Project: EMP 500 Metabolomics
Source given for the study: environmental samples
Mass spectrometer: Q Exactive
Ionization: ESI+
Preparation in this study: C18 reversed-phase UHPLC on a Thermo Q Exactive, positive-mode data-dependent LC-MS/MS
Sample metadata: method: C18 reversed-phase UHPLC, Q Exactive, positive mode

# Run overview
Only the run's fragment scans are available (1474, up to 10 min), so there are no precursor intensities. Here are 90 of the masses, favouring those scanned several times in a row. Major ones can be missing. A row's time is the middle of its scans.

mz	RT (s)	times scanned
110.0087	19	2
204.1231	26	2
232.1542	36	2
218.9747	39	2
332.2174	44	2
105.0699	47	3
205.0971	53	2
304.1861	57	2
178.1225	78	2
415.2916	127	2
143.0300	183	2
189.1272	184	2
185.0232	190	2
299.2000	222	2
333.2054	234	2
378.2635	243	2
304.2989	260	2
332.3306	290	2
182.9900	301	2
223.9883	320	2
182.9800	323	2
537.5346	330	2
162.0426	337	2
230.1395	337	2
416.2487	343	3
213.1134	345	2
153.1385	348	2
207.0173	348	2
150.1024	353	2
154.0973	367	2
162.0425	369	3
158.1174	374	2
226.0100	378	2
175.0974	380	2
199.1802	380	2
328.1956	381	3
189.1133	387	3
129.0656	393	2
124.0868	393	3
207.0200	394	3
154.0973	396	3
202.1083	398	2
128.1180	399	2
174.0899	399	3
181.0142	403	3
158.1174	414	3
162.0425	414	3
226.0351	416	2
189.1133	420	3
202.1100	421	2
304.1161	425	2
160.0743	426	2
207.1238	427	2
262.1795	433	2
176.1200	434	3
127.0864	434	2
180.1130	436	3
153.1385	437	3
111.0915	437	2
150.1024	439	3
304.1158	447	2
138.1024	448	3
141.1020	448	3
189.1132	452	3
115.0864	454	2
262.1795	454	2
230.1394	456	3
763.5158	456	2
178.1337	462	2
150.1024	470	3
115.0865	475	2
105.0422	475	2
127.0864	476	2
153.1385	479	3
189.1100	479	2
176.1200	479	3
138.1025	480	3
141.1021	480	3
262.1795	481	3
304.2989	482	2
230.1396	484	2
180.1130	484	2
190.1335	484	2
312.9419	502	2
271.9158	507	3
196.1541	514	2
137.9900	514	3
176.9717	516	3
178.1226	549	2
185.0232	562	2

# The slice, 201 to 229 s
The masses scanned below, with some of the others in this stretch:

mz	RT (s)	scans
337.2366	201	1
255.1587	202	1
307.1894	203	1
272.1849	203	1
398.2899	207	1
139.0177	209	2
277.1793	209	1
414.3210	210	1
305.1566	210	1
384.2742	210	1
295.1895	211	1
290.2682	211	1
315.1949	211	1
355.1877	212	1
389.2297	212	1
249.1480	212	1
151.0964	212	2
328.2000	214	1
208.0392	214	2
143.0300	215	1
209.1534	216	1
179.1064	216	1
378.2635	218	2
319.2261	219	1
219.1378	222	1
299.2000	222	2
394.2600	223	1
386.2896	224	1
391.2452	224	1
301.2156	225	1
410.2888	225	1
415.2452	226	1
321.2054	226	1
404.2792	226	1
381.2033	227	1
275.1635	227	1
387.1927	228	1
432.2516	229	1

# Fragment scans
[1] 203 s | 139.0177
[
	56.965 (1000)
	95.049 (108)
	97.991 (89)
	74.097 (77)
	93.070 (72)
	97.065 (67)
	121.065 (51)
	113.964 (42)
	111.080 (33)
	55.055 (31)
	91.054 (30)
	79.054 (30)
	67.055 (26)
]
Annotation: Reads as calcium adduct ion (CaC4H7N2O+).

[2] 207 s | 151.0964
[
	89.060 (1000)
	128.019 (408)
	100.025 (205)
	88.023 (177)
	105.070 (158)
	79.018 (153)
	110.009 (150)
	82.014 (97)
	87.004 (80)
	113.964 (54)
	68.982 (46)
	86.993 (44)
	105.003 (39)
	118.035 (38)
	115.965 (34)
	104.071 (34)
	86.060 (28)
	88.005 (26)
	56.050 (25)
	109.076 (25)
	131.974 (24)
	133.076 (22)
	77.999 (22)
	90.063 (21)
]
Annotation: [M+H]+ of C6H14O4; best candidate, uncertain: Triethylene glycol, OCCOCCOCCO.

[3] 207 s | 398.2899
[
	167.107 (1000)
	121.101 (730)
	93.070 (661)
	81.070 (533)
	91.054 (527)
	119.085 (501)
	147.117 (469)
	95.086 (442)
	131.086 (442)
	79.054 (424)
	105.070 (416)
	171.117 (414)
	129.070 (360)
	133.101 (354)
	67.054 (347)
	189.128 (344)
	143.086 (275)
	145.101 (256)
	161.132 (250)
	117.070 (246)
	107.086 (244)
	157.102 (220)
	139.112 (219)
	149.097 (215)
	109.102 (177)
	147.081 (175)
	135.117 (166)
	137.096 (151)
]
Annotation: C22H40NO5+; most likely C22H36O5 as [M+NH4]+. No structure assigned.
Fragment ions: 67.054 = C5H7+; 79.054 = C6H7+; 81.070 = C6H9+; 91.054 = C7H7+; 93.070 = C7H9+; 95.086 = C7H11+; 105.070 = C8H9+; 107.086 = C8H11+; 109.102 = C8H13+; 117.070 = C9H9+; 119.085 = C9H11+; 121.101 = C9H13+; 129.070 = C10H9+; 131.086 = C10H11+; 133.101 = C10H13+; 135.117 = C10H15+; 137.096 = C9H13O+; 139.112 = C9H15O+; 143.086 = C11H11+; 145.101 = C11H13+; 147.081 = C10H11O+; 147.117 = C11H15+; 149.097 = C10H13O+; 157.102 = C12H13+; 161.132 = C12H17+; 167.107 = C10H15O2+; 171.117 = C13H15+; 189.128 = C13H17O+

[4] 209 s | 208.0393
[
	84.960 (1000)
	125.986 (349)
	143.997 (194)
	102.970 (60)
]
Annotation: Likely inorganic or metal-containing ion.

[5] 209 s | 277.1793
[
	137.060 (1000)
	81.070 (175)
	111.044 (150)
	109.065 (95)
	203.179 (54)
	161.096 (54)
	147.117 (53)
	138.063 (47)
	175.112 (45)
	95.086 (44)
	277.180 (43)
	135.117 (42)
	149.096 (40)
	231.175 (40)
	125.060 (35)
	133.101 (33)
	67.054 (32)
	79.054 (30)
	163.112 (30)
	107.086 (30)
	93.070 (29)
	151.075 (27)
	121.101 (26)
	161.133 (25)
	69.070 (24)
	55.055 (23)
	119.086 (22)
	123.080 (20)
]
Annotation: Ion formula C17H25O3+; adduct and structure open.
Fragment ions: 81.070 = C6H9+; 95.086 = C7H11+; 109.065 = C7H9O+; 111.044 = C6H7O2+; 135.117 = C10H15+; 137.060 = C8H9O2+; 147.117 = C11H15+; 161.096 = C11H13O+; 175.112 = C12H15O+; 203.179 = C15H23+; 277.180 = C17H25O3+ precursor

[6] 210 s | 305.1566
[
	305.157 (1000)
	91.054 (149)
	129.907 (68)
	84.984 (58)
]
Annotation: Likely Hexaethylene glycol, OCCOCCOCCOCCOCCOCCO (C12H26O7, [M+Na]+). This ion alone may not settle the call.
Fragment ions: 91.054 = C7H7+; 305.157 = C12H26NaO7+ precursor

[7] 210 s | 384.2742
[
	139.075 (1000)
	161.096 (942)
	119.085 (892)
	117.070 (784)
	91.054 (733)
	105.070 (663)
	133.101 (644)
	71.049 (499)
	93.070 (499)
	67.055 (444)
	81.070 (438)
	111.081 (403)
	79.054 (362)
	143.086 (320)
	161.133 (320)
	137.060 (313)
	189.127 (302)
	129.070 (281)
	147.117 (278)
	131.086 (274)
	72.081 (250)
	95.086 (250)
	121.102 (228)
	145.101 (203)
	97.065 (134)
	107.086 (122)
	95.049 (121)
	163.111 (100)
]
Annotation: Ion formula C21H38NO5+; adduct and structure open.
Fragment ions: 67.055 = C5H7+; 71.049 = C4H7O+; 79.054 = C6H7+; 81.070 = C6H9+; 91.054 = C7H7+; 93.070 = C7H9+; 95.049 = C6H7O+; 95.086 = C7H11+; 97.065 = C6H9O+; 105.070 = C8H9+; 107.086 = C8H11+; 111.081 = C7H11O+; 117.070 = C9H9+; 119.085 = C9H11+; 121.102 = C9H13+; 129.070 = C10H9+; 131.086 = C10H11+; 133.101 = C10H13+; 137.060 = C8H9O2+; 139.075 = C8H11O2+; 143.086 = C11H11+; 145.101 = C11H13+; 147.117 = C11H15+; 161.096 = C11H13O+; 161.133 = C12H17+; 163.111 = C11H15O+; 189.127 = C13H17O+

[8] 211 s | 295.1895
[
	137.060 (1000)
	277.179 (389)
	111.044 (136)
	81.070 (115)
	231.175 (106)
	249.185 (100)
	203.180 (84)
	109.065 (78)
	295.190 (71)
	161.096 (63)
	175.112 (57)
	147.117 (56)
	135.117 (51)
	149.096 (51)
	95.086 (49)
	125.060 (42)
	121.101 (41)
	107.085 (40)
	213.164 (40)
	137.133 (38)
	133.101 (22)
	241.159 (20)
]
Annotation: C17H27O4+; most likely C17H26O4 as [M+H]+. No structure assigned.
Fragment ions: 81.070 = C6H9+; 95.086 = C7H11+; 107.085 = C8H11+; 109.065 = C7H9O+; 111.044 = C6H7O2+; 121.101 = C9H13+; 125.060 = C7H9O2+; 135.117 = C10H15+; 137.060 = C8H9O2+; 147.117 = C11H15+; 149.096 = C10H13O+; 161.096 = C11H13O+; 175.112 = C12H15O+; 203.180 = C15H23+; 231.175 = C16H23O+; 249.185 = C16H25O2+; 277.179 = C17H25O3+; 295.190 = C17H27O4+ precursor

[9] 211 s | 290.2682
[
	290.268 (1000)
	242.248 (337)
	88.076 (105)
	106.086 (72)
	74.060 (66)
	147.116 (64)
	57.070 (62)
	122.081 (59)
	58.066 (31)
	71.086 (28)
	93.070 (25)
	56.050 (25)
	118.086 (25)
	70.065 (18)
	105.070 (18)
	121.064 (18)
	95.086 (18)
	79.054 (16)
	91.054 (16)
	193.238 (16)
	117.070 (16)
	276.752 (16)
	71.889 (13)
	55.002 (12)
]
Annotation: C16H36NO3+; most likely C16H35NO3 as [M+H]+. No structure assigned.
Fragment ions: 56.050 = C3H6N+; 57.070 = C4H9+; 58.066 = C3H8N+; 70.065 = C4H8N+; 71.086 = C5H11+; 74.060 = C3H8NO+; 79.054 = C6H7+; 88.076 = C4H10NO+; 91.054 = C7H7+; 93.070 = C7H9+; 95.086 = C7H11+; 105.070 = C8H9+; 106.086 = C4H12NO2+; 118.086 = C5H12NO2+; 122.081 = C4H12NO3+; 147.116 = C11H15+; 242.248 = C15H32NO+; 290.268 = C16H36NO3+ precursor

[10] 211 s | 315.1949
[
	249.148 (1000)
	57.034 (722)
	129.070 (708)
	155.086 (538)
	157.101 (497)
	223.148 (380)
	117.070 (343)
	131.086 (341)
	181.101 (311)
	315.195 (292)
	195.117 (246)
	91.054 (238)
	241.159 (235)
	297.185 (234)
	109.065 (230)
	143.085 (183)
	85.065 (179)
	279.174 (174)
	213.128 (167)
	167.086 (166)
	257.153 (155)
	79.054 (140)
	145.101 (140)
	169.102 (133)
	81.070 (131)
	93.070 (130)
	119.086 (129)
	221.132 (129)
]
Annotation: Ion formula C20H27O3+; adduct and structure open.
Fragment ions: 57.034 = C3H5O+; 79.054 = C6H7+; 81.070 = C6H9+; 85.065 = C5H9O+; 91.054 = C7H7+; 93.070 = C7H9+; 109.065 = C7H9O+; 117.070 = C9H9+; 119.086 = C9H11+; 129.070 = C10H9+; 131.086 = C10H11+; 143.085 = C11H11+; 145.101 = C11H13+; 155.086 = C12H11+; 157.101 = C12H13+; 167.086 = C13H11+; 169.102 = C13H13+; 181.101 = C14H13+; 195.117 = C15H15+; 213.128 = C15H17O+; 221.132 = C17H17+; 223.148 = C17H19+; 241.159 = C17H21O+; 249.148 = C15H21O3+; 257.153 = C17H21O2+; 279.174 = C20H23O+; 297.185 = C20H25O2+; 315.195 = C20H27O3+ precursor

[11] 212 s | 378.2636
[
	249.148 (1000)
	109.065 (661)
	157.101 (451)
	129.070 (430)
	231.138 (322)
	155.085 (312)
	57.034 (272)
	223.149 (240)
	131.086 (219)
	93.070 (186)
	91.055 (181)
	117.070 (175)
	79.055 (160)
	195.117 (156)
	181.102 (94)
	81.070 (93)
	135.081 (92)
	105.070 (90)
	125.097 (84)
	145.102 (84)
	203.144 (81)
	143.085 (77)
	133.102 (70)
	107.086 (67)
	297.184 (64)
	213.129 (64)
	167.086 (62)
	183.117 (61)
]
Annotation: Ion formula C22H36NO4+; adduct and structure open.
Fragment ions: 57.034 = C3H5O+; 79.055 = C6H7+; 81.070 = C6H9+; 91.055 = C7H7+; 93.070 = C7H9+; 105.070 = C8H9+; 107.086 = C8H11+; 109.065 = C7H9O+; 117.070 = C9H9+; 125.097 = C8H13O+; 129.070 = C10H9+; 131.086 = C10H11+; 133.102 = C10H13+; 135.081 = C9H11O+; 143.085 = C11H11+; 145.102 = C11H13+; 155.085 = C12H11+; 157.101 = C12H13+; 167.086 = C13H11+; 181.102 = C14H13+; 183.117 = C14H15+; 195.117 = C15H15+; 203.144 = C14H19O+; 231.138 = C15H19O2+; 249.148 = C15H21O3+; 297.184 = C20H25O2+

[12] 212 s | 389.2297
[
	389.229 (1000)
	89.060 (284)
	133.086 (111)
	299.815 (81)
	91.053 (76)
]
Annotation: Best ion formula, uncertain: C21H34NaO5+.
Chance of each structure for C21H34O5 [M+Na]+: CCCCCC(O)C=CC1C2CC(OC(=O)O2)C1CC=CCCCCO, p=0.28; not listed, p=0.72
Fragment ions: 91.053 = C7H7+; 389.229 = C21H34NaO5+ precursor

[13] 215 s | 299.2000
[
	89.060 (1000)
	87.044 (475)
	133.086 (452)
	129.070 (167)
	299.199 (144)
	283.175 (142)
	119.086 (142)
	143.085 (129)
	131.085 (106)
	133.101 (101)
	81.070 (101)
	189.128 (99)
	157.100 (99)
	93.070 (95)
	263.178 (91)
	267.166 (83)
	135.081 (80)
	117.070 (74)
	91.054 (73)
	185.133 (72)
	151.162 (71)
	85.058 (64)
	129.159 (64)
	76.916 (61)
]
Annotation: Best ion formula, uncertain: C20H27O2+.
Fragment ions: 81.070 = C6H9+; 87.044 = C4H7O2+; 91.054 = C7H7+; 93.070 = C7H9+; 117.070 = C9H9+; 119.086 = C9H11+; 129.070 = C10H9+; 131.085 = C10H11+; 133.101 = C10H13+; 135.081 = C9H11O+; 143.085 = C11H11+; 157.100 = C12H13+; 185.133 = C14H17+; 189.128 = C13H17O+; 299.199 = C20H27O2+ precursor

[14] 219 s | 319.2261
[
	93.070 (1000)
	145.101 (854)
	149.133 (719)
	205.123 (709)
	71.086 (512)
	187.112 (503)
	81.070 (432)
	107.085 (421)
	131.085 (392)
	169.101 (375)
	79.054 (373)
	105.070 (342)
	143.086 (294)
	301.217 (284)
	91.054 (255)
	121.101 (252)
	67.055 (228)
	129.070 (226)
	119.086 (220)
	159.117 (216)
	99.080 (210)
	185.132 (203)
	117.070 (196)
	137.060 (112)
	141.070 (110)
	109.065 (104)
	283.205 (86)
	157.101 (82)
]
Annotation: Ion formula C20H31O3+; adduct and structure open.
Fragment ions: 67.055 = C5H7+; 71.086 = C5H11+; 79.054 = C6H7+; 81.070 = C6H9+; 91.054 = C7H7+; 93.070 = C7H9+; 99.080 = C6H11O+; 105.070 = C8H9+; 107.085 = C8H11+; 109.065 = C7H9O+; 117.070 = C9H9+; 119.086 = C9H11+; 121.101 = C9H13+; 129.070 = C10H9+; 131.085 = C10H11+; 137.060 = C8H9O2+; 141.070 = C11H9+; 143.086 = C11H11+; 145.101 = C11H13+; 149.133 = C11H17+; 157.101 = C12H13+; 159.117 = C12H15+; 169.101 = C13H13+; 185.132 = C14H17+; 187.112 = C13H15O+; 205.123 = C13H17O2+; 283.205 = C20H27O+; 301.217 = C20H29O2+

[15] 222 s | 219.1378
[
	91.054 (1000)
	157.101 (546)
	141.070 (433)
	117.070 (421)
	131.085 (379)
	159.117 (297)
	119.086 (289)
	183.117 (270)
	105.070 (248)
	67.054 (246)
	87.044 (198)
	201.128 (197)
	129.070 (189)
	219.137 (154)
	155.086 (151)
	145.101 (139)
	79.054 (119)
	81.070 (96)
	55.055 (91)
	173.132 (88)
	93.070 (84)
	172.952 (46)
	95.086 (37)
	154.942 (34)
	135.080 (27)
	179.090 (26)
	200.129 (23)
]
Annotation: Ion formula C14H19O2+; adduct and structure open.
Fragment ions: 55.055 = C4H7+; 67.054 = C5H7+; 79.054 = C6H7+; 81.070 = C6H9+; 87.044 = C4H7O2+; 91.054 = C7H7+; 93.070 = C7H9+; 105.070 = C8H9+; 117.070 = C9H9+; 119.086 = C9H11+; 129.070 = C10H9+; 131.085 = C10H11+; 141.070 = C11H9+; 145.101 = C11H13+; 155.086 = C12H11+; 157.101 = C12H13+; 159.117 = C12H15+; 173.132 = C13H17+; 183.117 = C14H15+; 201.128 = C14H17O+; 219.137 = C14H19O2+ precursor

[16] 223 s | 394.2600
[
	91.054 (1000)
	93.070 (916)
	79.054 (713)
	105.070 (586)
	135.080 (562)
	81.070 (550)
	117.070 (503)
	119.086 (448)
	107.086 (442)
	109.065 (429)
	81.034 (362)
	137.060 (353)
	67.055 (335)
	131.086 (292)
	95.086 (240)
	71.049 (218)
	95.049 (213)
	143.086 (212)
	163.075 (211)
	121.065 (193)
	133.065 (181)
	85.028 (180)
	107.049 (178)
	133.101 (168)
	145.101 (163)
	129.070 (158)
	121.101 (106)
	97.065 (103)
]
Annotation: C22H36NO5+; most likely C22H32O5 as [M+NH4]+. No structure assigned.
Fragment ions: 67.055 = C5H7+; 71.049 = C4H7O+; 79.054 = C6H7+; 81.034 = C5H5O+; 81.070 = C6H9+; 85.028 = C4H5O2+; 91.054 = C7H7+; 93.070 = C7H9+; 95.049 = C6H7O+; 95.086 = C7H11+; 97.065 = C6H9O+; 105.070 = C8H9+; 107.049 = C7H7O+; 107.086 = C8H11+; 109.065 = C7H9O+; 117.070 = C9H9+; 119.086 = C9H11+; 121.065 = C8H9O+; 121.101 = C9H13+; 129.070 = C10H9+; 131.086 = C10H11+; 133.065 = C9H9O+; 133.101 = C10H13+; 135.080 = C9H11O+; 137.060 = C8H9O2+; 143.086 = C11H11+; 145.101 = C11H13+; 163.075 = C10H11O2+

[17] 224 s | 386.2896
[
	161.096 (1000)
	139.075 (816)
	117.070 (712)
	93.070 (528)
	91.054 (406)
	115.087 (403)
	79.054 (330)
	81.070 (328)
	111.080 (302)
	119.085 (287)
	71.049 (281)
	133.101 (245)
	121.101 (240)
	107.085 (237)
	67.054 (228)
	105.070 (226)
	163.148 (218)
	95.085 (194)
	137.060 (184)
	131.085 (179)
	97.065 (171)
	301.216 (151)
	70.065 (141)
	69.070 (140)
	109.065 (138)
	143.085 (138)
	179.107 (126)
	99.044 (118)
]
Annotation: C21H40NO5+; most likely C21H36O5 as [M+NH4]+. No structure assigned. Likely class: Fatty Acyls.
Fragment ions: 67.054 = C5H7+; 69.070 = C5H9+; 71.049 = C4H7O+; 79.054 = C6H7+; 81.070 = C6H9+; 91.054 = C7H7+; 93.070 = C7H9+; 95.085 = C7H11+; 97.065 = C6H9O+; 99.044 = C5H7O2+; 105.070 = C8H9+; 107.085 = C8H11+; 109.065 = C7H9O+; 111.080 = C7H11O+; 117.070 = C9H9+; 119.085 = C9H11+; 121.101 = C9H13+; 131.085 = C10H11+; 133.101 = C10H13+; 137.060 = C8H9O2+; 139.075 = C8H11O2+; 143.085 = C11H11+; 161.096 = C11H13O+; 163.148 = C12H19+; 179.107 = C11H15O2+; 301.216 = C20H29O2+

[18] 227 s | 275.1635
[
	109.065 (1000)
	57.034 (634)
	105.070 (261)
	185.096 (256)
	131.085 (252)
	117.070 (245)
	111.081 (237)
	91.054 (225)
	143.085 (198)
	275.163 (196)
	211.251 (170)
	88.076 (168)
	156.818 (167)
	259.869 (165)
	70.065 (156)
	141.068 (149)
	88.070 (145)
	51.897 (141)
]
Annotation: By mass alone: 143.085 C11H11+, 131.085 C10H11+, 117.070 C9H9+, 111.081 C7H11O+, 109.065 C7H9O+, 105.070 C8H9+, 91.054 C7H7+, 88.076 C4H10NO+, 70.065 C4H8N+, 57.034 C3H5O+. Commonly read as 91.054 (benzyl or tropylium), 70.065 (proline immonium), though other structures fit. No confident formula. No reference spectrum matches.

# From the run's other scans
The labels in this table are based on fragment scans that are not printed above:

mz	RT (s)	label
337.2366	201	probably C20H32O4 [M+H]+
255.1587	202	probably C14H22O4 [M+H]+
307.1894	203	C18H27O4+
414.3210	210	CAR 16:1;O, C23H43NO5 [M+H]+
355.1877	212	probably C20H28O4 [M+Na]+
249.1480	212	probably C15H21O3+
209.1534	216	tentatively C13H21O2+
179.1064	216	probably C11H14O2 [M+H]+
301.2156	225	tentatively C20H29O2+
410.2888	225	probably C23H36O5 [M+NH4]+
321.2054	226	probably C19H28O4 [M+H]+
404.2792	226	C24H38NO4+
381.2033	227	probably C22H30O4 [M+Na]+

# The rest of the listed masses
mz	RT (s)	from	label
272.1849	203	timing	probably [M+NH4]+ of the molecule that gives 255.1587 (C14H22O4)
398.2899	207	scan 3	probably C22H36O5 [M+NH4]+
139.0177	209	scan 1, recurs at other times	probably a calcium adduct ion (perhaps background, or a peak's tail)
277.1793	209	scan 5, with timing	probably [M+H-H2O]+ of the molecule that gives 295.1895 (C17H26O4)
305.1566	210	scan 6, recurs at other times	likely Hexaethylene glycol, C12H26O7 [M+Na]+, usually a lab contaminant (perhaps background, or a peak's tail)
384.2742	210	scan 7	C21H38NO5+
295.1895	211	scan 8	probably C17H26O4 [M+H]+
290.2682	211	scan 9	probably C16H35NO3 [M+H]+
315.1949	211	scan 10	C20H27O3+
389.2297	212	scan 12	tentatively C21H34NaO5+
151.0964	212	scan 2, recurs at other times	tentatively Triethylene glycol, C6H14O4 [M+H]+, usually a lab contaminant (perhaps background, or a peak's tail)
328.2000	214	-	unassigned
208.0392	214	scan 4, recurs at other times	probably an inorganic or metal-containing ion (perhaps background, or a peak's tail)
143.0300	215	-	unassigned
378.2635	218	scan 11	C22H36NO4+
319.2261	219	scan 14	C20H31O3+
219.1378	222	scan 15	C14H19O2+
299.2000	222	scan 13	tentatively C20H27O2+
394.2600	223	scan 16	probably C22H32O5 [M+NH4]+
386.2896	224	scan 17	probably C21H36O5 [M+NH4]+
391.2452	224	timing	probably [M+Na]+ of the molecule that gives 386.2896 (C21H36O5)
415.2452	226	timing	probably [M+Na]+ of the molecule that gives 410.2888 (C23H36O5)
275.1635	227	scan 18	unassigned
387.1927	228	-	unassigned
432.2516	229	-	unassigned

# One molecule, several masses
- At 202 s, 2 masses probably come from one molecule, C14H22O4: 255.1587 [M+H]+ and 272.1849 [M+NH4]+.
- At 211 s, 2 masses probably come from one molecule, C17H26O4: 295.1895 [M+H]+ and 277.1793 [M+H-H2O]+.
- At 224 s, 2 masses probably come from one molecule, C21H36O5: 386.2896 [M+NH4]+ and 391.2452 [M+Na]+.
- At 225 s, 2 masses probably come from one molecule, C23H36O5: 410.2888 [M+NH4]+ and 415.2452 [M+Na]+.